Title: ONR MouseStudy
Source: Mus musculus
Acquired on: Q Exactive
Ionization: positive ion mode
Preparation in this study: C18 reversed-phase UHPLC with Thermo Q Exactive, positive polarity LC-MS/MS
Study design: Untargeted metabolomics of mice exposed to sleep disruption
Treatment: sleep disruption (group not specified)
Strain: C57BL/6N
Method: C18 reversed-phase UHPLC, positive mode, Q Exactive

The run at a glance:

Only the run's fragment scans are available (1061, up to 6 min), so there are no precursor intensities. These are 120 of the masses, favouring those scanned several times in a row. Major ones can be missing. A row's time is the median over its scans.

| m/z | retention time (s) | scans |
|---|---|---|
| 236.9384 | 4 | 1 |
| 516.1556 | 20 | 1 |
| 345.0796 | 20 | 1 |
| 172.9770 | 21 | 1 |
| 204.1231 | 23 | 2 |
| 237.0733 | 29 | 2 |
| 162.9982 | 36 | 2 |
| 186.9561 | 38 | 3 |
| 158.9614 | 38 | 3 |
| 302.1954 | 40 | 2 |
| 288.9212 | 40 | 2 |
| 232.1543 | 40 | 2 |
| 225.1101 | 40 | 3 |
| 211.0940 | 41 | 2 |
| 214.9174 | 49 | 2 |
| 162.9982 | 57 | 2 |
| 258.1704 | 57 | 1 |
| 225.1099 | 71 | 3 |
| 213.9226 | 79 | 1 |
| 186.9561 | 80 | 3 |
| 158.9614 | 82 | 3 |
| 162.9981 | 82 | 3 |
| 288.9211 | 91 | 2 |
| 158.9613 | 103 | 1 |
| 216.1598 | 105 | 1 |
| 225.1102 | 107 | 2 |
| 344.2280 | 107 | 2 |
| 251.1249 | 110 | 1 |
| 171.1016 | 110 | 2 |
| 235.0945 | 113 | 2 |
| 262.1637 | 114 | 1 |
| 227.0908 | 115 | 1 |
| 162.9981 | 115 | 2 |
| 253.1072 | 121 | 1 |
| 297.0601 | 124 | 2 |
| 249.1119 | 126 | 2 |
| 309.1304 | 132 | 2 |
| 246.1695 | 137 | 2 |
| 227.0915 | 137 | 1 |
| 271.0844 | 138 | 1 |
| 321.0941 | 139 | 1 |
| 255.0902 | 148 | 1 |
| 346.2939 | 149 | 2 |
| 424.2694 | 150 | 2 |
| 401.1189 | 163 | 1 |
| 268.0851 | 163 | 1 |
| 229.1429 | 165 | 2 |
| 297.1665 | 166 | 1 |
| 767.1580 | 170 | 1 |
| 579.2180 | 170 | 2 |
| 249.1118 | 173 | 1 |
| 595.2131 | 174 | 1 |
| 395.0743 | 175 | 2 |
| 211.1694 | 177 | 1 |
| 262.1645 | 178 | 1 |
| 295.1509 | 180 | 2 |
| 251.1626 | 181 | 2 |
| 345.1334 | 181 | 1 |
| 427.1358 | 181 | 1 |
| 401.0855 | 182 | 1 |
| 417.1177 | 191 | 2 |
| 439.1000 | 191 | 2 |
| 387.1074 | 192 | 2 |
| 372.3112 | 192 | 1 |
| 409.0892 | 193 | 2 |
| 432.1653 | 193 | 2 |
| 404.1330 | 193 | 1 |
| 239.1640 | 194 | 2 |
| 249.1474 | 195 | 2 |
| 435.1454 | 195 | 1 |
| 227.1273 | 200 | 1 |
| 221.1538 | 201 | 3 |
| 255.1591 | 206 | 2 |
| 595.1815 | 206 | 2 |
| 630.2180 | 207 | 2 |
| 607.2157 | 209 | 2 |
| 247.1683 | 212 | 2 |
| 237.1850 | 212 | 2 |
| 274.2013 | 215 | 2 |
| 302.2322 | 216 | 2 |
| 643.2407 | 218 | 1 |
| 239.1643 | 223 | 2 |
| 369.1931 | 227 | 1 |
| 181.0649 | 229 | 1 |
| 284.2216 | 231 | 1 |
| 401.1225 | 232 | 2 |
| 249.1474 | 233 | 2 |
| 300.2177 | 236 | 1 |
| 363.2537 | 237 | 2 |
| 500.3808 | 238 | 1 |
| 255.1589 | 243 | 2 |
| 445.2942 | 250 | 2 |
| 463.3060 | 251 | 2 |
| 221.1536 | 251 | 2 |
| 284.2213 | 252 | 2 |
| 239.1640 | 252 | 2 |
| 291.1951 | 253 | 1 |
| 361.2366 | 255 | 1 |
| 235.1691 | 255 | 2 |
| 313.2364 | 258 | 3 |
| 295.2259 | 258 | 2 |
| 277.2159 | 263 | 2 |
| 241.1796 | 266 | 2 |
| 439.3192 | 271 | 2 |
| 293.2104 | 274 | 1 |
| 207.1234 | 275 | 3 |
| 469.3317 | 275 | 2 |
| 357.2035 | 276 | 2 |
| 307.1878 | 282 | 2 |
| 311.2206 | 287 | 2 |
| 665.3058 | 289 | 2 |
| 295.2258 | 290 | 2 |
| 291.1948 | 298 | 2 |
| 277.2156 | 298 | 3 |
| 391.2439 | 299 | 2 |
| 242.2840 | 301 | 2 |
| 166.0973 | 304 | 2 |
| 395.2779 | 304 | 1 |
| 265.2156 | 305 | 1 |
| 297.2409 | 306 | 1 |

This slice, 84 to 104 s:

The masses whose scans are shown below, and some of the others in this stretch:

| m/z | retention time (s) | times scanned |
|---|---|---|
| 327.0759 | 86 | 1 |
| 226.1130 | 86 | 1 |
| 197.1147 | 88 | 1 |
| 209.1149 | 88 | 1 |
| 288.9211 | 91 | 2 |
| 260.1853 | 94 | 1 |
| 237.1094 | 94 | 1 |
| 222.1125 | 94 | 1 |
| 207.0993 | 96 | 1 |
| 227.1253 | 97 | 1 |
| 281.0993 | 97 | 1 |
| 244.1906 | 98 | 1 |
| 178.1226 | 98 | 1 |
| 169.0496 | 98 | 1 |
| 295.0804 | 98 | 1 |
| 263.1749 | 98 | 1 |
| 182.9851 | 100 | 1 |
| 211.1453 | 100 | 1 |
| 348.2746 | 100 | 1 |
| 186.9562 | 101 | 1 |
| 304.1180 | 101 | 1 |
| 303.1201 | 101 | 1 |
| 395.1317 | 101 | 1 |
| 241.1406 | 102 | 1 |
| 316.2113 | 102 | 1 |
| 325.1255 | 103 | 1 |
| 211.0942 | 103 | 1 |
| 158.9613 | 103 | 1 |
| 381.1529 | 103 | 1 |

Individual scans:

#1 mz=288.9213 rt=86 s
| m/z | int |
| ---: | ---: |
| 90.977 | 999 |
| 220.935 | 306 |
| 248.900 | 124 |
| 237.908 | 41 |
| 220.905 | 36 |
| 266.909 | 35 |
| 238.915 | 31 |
Reads as inorganic or metal-containing ion. (p = 0.80)

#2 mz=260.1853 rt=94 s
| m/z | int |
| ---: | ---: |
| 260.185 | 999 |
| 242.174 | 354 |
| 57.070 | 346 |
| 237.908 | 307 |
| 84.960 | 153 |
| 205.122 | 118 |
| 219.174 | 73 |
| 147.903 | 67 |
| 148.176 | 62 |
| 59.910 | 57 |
Best ion formula, uncertain: C13H26NO4+.

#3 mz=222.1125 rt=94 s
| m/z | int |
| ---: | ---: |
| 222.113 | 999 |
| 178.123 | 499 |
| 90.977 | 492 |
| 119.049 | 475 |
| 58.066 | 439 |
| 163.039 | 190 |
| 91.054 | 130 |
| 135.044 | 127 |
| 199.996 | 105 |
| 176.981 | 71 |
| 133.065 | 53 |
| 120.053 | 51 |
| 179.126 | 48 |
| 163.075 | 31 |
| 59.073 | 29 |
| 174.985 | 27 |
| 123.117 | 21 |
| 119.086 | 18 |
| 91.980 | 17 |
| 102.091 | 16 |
Composition C12H16NO3+; not identified further. (p = 1.00).
Annotated peaks:
- m/z 58.066 C3H8N+
- m/z 91.054 C7H7+
- m/z 119.049 C8H7O+
- m/z 123.117 C9H15+ (loss of C3HNO3)
- m/z 133.065 C9H9O+ (loss of C3H7NO2)
- m/z 135.044 C8H7O2+ (loss of C4H9NO)
- m/z 163.039 C9H7O3+ (loss of C3H9N)
- m/z 163.075 C10H11O2+ (loss of C2H5NO)
- m/z 178.123 C11H16NO+ (loss of CO2)
- m/z 222.113 C12H16NO3+ (precursor)
Candidates for C12H16NO3 [M]+, with the chance of each:
- C[N+](C)(C)CC(=O)c1ccc(C(=O)O)cc1 (in silico), p=0.09
- C[N+](C)(C)C(C(=O)O)C(=O)c1ccccc1 (in silico), p=0.07
- not listed, p=0.84

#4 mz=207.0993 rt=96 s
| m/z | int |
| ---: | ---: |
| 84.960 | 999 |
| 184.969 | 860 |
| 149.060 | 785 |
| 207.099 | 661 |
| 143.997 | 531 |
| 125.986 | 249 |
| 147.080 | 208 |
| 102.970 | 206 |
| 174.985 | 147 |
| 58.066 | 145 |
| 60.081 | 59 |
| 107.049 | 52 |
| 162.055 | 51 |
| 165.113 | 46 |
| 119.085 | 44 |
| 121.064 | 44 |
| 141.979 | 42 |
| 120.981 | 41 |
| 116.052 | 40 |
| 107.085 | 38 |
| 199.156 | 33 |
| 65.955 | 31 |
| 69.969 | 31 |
Best ion formula, uncertain: C10H16NaO3+. This ion alone may not settle the call. Much of the strong signal is not assigned to this ion.

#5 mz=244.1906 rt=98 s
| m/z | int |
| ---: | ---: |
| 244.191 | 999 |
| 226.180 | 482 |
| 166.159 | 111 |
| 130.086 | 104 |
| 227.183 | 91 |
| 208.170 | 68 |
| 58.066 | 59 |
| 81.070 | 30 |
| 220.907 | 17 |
Likely formula C13H25NO3 ([M+H]+, ion C13H26NO3+). (p = 0.95).
Annotated peaks:
- m/z 58.066 C3H8N+
- m/z 81.070 C6H9+
- m/z 130.086 C6H12NO2+
- m/z 166.159 C11H20N+ (loss of C2H6O3)
- m/z 208.170 C13H22NO+ (loss of 2 H2O)
- m/z 226.180 C13H24NO2+ (loss of H2O)
- m/z 244.191 C13H26NO3+ (precursor)

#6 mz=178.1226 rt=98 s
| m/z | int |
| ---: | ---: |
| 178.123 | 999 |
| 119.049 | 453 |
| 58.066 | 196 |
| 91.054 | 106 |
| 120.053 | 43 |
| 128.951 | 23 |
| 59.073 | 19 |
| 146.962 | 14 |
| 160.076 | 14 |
Composition C11H16NO+; not identified further. (p = 1.00). Class: Benzene and substituted derivatives.
Annotated peaks:
- m/z 58.066 C3H8N+
- m/z 91.054 C7H7+ (loss of C4H9NO)
- m/z 119.049 C8H7O+ (loss of C3H9N)
- m/z 178.123 C11H16NO+ (precursor)
Candidates for C11H16NO [M]+, with the chance of each:
- (3-formylphenyl)methyl-trimethylazanium, C[N+](C)(C)Cc1cccc(C=O)c1, p=0.18
- (2-formylphenyl)methyl-trimethylazanium, C[N+](C)(C)Cc1ccccc1C=O, p=0.18
- trimethyl(phenacyl)azanium, C[N+](C)(C)CC(=O)c1ccccc1, p=0.16
- (4-formylphenyl)methyl-trimethylazanium, C[N+](C)(C)Cc1ccc(C=O)cc1, p=0.04
- not listed, p=0.44

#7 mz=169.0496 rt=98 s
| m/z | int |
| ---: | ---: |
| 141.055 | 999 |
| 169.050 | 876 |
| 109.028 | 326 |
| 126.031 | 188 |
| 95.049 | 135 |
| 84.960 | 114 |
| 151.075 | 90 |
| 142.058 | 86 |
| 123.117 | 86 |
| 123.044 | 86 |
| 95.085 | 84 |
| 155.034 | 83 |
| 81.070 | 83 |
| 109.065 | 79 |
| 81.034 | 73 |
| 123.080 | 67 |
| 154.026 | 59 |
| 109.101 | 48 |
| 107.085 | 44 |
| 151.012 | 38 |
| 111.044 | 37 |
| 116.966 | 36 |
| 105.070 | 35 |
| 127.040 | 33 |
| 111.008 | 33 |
Likely formula C8H8O4 ([M+H]+, ion C8H9O4+). (p = 0.84).
Annotated peaks:
- m/z 81.034 C5H5O+ (loss of C3H4O3)
- m/z 81.070 C6H9+ (loss of C2O4)
- m/z 95.049 C6H7O+ (loss of C2H2O3)
- m/z 109.028 C6H5O2+ (loss of C2H4O2)
- m/z 123.044 C7H7O2+ (loss of CH2O2)
- m/z 126.031 C6H6O3+•
- m/z 141.055 C7H9O3+ (loss of CO)
- m/z 155.034 C7H7O4+ (loss of CH2)
- m/z 169.050 C8H9O4+ (precursor)

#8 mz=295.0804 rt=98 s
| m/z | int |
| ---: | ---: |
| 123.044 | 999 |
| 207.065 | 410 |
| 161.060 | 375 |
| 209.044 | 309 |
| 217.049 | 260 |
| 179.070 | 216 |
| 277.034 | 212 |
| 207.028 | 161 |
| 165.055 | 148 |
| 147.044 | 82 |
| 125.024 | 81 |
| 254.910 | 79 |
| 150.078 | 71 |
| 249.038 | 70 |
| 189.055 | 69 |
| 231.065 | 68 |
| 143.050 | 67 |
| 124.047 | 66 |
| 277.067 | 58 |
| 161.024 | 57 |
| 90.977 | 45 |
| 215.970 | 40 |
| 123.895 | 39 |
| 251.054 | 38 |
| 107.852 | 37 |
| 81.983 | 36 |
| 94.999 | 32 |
Best ion formula, uncertain: C14H15O7+. (p = 0.81).
Annotated peaks:
- m/z 123.044 C7H7O2+
- m/z 125.024 C6H5O3+
- m/z 143.050 C10H7O+
- m/z 147.044 C9H7O2+
- m/z 161.024 C9H5O3+
- m/z 161.060 C10H9O2+
- m/z 165.055 C9H9O3+
- m/z 179.070 C10H11O3+
- m/z 189.055 C11H9O3+
- m/z 207.028 C10H7O5+ (loss of C4H8O2)
- m/z 207.065 C11H11O4+ (loss of C3H4O3)
- m/z 209.044 C10H9O5+ (loss of C4H6O2)
- m/z 217.049 C12H9O4+ (loss of C2H6O3)
- m/z 231.065 C13H11O4+ (loss of CH2O2 + H2O)
- m/z 249.038 C12H9O6+ (loss of C2H6O)

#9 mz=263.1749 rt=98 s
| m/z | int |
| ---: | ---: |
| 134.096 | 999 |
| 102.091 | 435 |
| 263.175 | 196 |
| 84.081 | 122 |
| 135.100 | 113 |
Likely formula C15H22N2O2 ([M+H]+, ion C15H23N2O2+). (p = 0.99).
Annotated peaks:
- m/z 84.081 C5H10N+
- m/z 102.091 C5H12NO+
- m/z 134.096 C9H12N+
- m/z 263.175 C15H23N2O2+ (precursor)

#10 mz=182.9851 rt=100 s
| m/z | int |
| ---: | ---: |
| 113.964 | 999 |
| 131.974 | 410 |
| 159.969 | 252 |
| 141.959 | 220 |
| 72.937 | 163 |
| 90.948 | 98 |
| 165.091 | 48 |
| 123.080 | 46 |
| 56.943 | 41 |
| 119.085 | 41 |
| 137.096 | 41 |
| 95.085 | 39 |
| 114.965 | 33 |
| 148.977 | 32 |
Reads as inorganic or metal-containing ion. (p = 0.80)

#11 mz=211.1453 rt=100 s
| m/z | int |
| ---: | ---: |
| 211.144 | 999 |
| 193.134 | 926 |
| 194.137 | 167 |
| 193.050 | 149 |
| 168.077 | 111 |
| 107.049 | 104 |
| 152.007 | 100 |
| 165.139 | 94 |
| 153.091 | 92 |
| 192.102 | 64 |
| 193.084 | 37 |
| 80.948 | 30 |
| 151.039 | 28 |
Likely formula C11H18N2O2 ([M+H]+, ion C11H19N2O2+). A better scan would help confirm this. (p = 0.91).
Annotated peaks:
- m/z 107.049 C7H7O+
- m/z 153.091 C9H13O2+ (loss of C2H6N2)
- m/z 165.139 C10H17N2+ (loss of CH2O2)
- m/z 193.134 C11H17N2O+ (loss of H2O)
- m/z 211.144 C11H19N2O2+ (precursor)
Candidates for C11H18N2O2 [M+H]+, with the chance of each:
- 8-(1H-imidazol-5-yl)octanoic acid, O=C(O)CCCCCCCc1cnc[nH]1, p=0.23
- not listed, p=0.77

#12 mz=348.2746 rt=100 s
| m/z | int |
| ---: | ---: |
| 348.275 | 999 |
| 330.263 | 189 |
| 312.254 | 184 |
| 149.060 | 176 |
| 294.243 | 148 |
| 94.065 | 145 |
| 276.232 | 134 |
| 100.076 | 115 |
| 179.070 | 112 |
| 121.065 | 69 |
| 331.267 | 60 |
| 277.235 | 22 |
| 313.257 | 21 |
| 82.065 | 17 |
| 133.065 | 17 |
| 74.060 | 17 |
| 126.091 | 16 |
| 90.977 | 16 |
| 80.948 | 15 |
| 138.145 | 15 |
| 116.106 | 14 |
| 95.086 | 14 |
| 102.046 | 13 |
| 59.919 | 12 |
Best ion formula, uncertain: C18H38NO5+. (p = 0.79).
Annotated peaks:
- m/z 74.060 C3H8NO+
- m/z 82.065 C5H8N+
- m/z 94.065 C6H8N+
- m/z 95.086 C7H11+
- m/z 100.076 C5H10NO+
- m/z 116.106 C6H14NO+
- m/z 121.065 C8H9O+
- m/z 126.091 C7H12NO+
- m/z 133.065 C9H9O+
- m/z 149.060 C9H9O2+
- m/z 276.232 C18H30NO+
- m/z 294.243 C18H32NO2+ (loss of 3 H2O)
- m/z 312.254 C18H34NO3+ (loss of 2 H2O)
- m/z 330.263 C18H36NO4+ (loss of H2O)
- m/z 348.275 C18H38NO5+ (precursor)

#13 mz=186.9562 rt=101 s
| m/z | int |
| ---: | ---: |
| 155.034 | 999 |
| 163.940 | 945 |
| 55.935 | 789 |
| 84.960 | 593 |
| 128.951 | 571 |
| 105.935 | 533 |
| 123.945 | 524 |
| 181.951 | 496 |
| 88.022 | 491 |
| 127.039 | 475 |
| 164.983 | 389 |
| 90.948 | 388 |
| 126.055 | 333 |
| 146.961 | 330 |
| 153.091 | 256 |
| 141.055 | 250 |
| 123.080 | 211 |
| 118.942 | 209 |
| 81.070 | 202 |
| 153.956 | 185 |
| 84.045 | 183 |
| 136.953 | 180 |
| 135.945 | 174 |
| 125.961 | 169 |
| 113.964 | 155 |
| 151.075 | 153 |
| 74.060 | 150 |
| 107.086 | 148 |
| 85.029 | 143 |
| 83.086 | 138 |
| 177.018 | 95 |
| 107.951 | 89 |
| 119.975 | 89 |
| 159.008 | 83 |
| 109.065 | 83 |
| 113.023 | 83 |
Reads as inorganic or metal-containing ion. A better scan would help confirm this. (p = 0.78)

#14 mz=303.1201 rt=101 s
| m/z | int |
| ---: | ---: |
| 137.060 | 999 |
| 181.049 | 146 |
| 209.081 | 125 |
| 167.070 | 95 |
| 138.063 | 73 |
Best ion formula, uncertain: C15H20NaO5+. (p = 0.89).
Annotated peaks:
- m/z 137.060 C8H9O2+
- m/z 167.070 C9H11O3+
- m/z 181.049 C9H9O4+
- m/z 209.081 C11H13O4+ (loss of C4H7NaO)

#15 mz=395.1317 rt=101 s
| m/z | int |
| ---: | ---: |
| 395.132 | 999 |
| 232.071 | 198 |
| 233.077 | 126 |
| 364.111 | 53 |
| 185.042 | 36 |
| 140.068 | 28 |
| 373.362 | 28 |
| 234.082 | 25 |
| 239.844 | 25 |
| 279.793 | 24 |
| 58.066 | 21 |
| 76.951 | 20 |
Likely Syringin, COc1cc(C=CCO)cc(OC)c1OC1OC(CO)C(O)C(O)C1O or a close isomer (C17H24O9, [M+Na]+). (p = 0.87). Class: Organooxygen compounds.
Annotated peaks:
- m/z 185.042 C6H10NaO5+
- m/z 232.071 C11H13NaO4+•
- m/z 233.077 C11H14NaO4+
- m/z 364.111 C16H21NaO8+•
- m/z 395.132 C17H24NaO9+ (precursor)

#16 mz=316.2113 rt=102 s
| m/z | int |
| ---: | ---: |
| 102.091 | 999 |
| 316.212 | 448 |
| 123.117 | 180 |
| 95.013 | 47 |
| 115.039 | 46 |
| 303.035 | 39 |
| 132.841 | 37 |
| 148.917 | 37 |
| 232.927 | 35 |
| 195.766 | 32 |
Likely formula C16H29NO5 ([M+H]+, ion C16H30NO5+). (p = 0.88).
Annotated peaks:
- m/z 95.013 C5H3O2+
- m/z 102.091 C5H12NO+
- m/z 115.039 C5H7O3+
- m/z 123.117 C9H15+
- m/z 316.212 C16H30NO5+ (precursor)
Candidates for C16H29NO5 [M+H]+, with the chance of each:
- COC(=O)CCC(=O)OCCN1C(C)(C)CC(O)CC1(C)C, p=0.11
- CC1(C)CC(OC(=O)CCCC(=O)O)CC(C)(C)N1CCO (in silico), p=0.03
- COC(=O)CCC(=O)OC1CC(C)(C)N(CCO)C(C)(C)C1 (in silico), p=0.03
- not listed, p=0.83

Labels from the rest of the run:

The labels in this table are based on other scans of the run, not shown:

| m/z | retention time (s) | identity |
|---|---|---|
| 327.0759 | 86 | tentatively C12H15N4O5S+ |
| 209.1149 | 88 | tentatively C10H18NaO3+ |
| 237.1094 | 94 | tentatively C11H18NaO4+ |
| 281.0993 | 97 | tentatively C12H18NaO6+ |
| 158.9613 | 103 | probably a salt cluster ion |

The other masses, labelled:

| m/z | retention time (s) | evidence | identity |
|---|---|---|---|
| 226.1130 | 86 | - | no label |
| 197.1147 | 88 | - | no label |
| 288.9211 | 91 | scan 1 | probably an inorganic or metal-containing ion |
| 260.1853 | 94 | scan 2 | tentatively C13H26NO4+ |
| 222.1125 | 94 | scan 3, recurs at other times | C12H16NO3+ (perhaps background, or a peak's tail) |
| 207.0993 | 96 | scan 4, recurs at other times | tentatively C10H16NaO3+ (the spectrum may be mixed) (perhaps background, or a peak's tail) |
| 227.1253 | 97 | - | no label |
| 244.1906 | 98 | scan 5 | probably C13H25NO3 [M+H]+ |
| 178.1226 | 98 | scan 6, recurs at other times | C11H16NO+ (perhaps background, or a peak's tail) |
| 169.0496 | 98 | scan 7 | probably C8H8O4 [M+H]+ |
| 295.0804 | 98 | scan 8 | tentatively C14H15O7+ |
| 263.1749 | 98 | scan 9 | probably C15H22N2O2 [M+H]+ |
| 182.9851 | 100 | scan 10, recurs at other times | probably an inorganic or metal-containing ion (perhaps background, or a peak's tail) |
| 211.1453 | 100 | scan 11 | probably C11H18N2O2 [M+H]+ |
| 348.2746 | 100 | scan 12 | tentatively C18H38NO5+ |
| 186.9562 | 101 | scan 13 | probably an inorganic or metal-containing ion |
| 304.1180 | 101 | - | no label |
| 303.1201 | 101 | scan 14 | tentatively C15H20NaO5+ |
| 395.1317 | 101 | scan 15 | likely Syringin or an isomer, C17H24O9 [M+Na]+ |
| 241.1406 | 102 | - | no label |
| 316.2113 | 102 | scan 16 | probably C16H29NO5 [M+H]+ |
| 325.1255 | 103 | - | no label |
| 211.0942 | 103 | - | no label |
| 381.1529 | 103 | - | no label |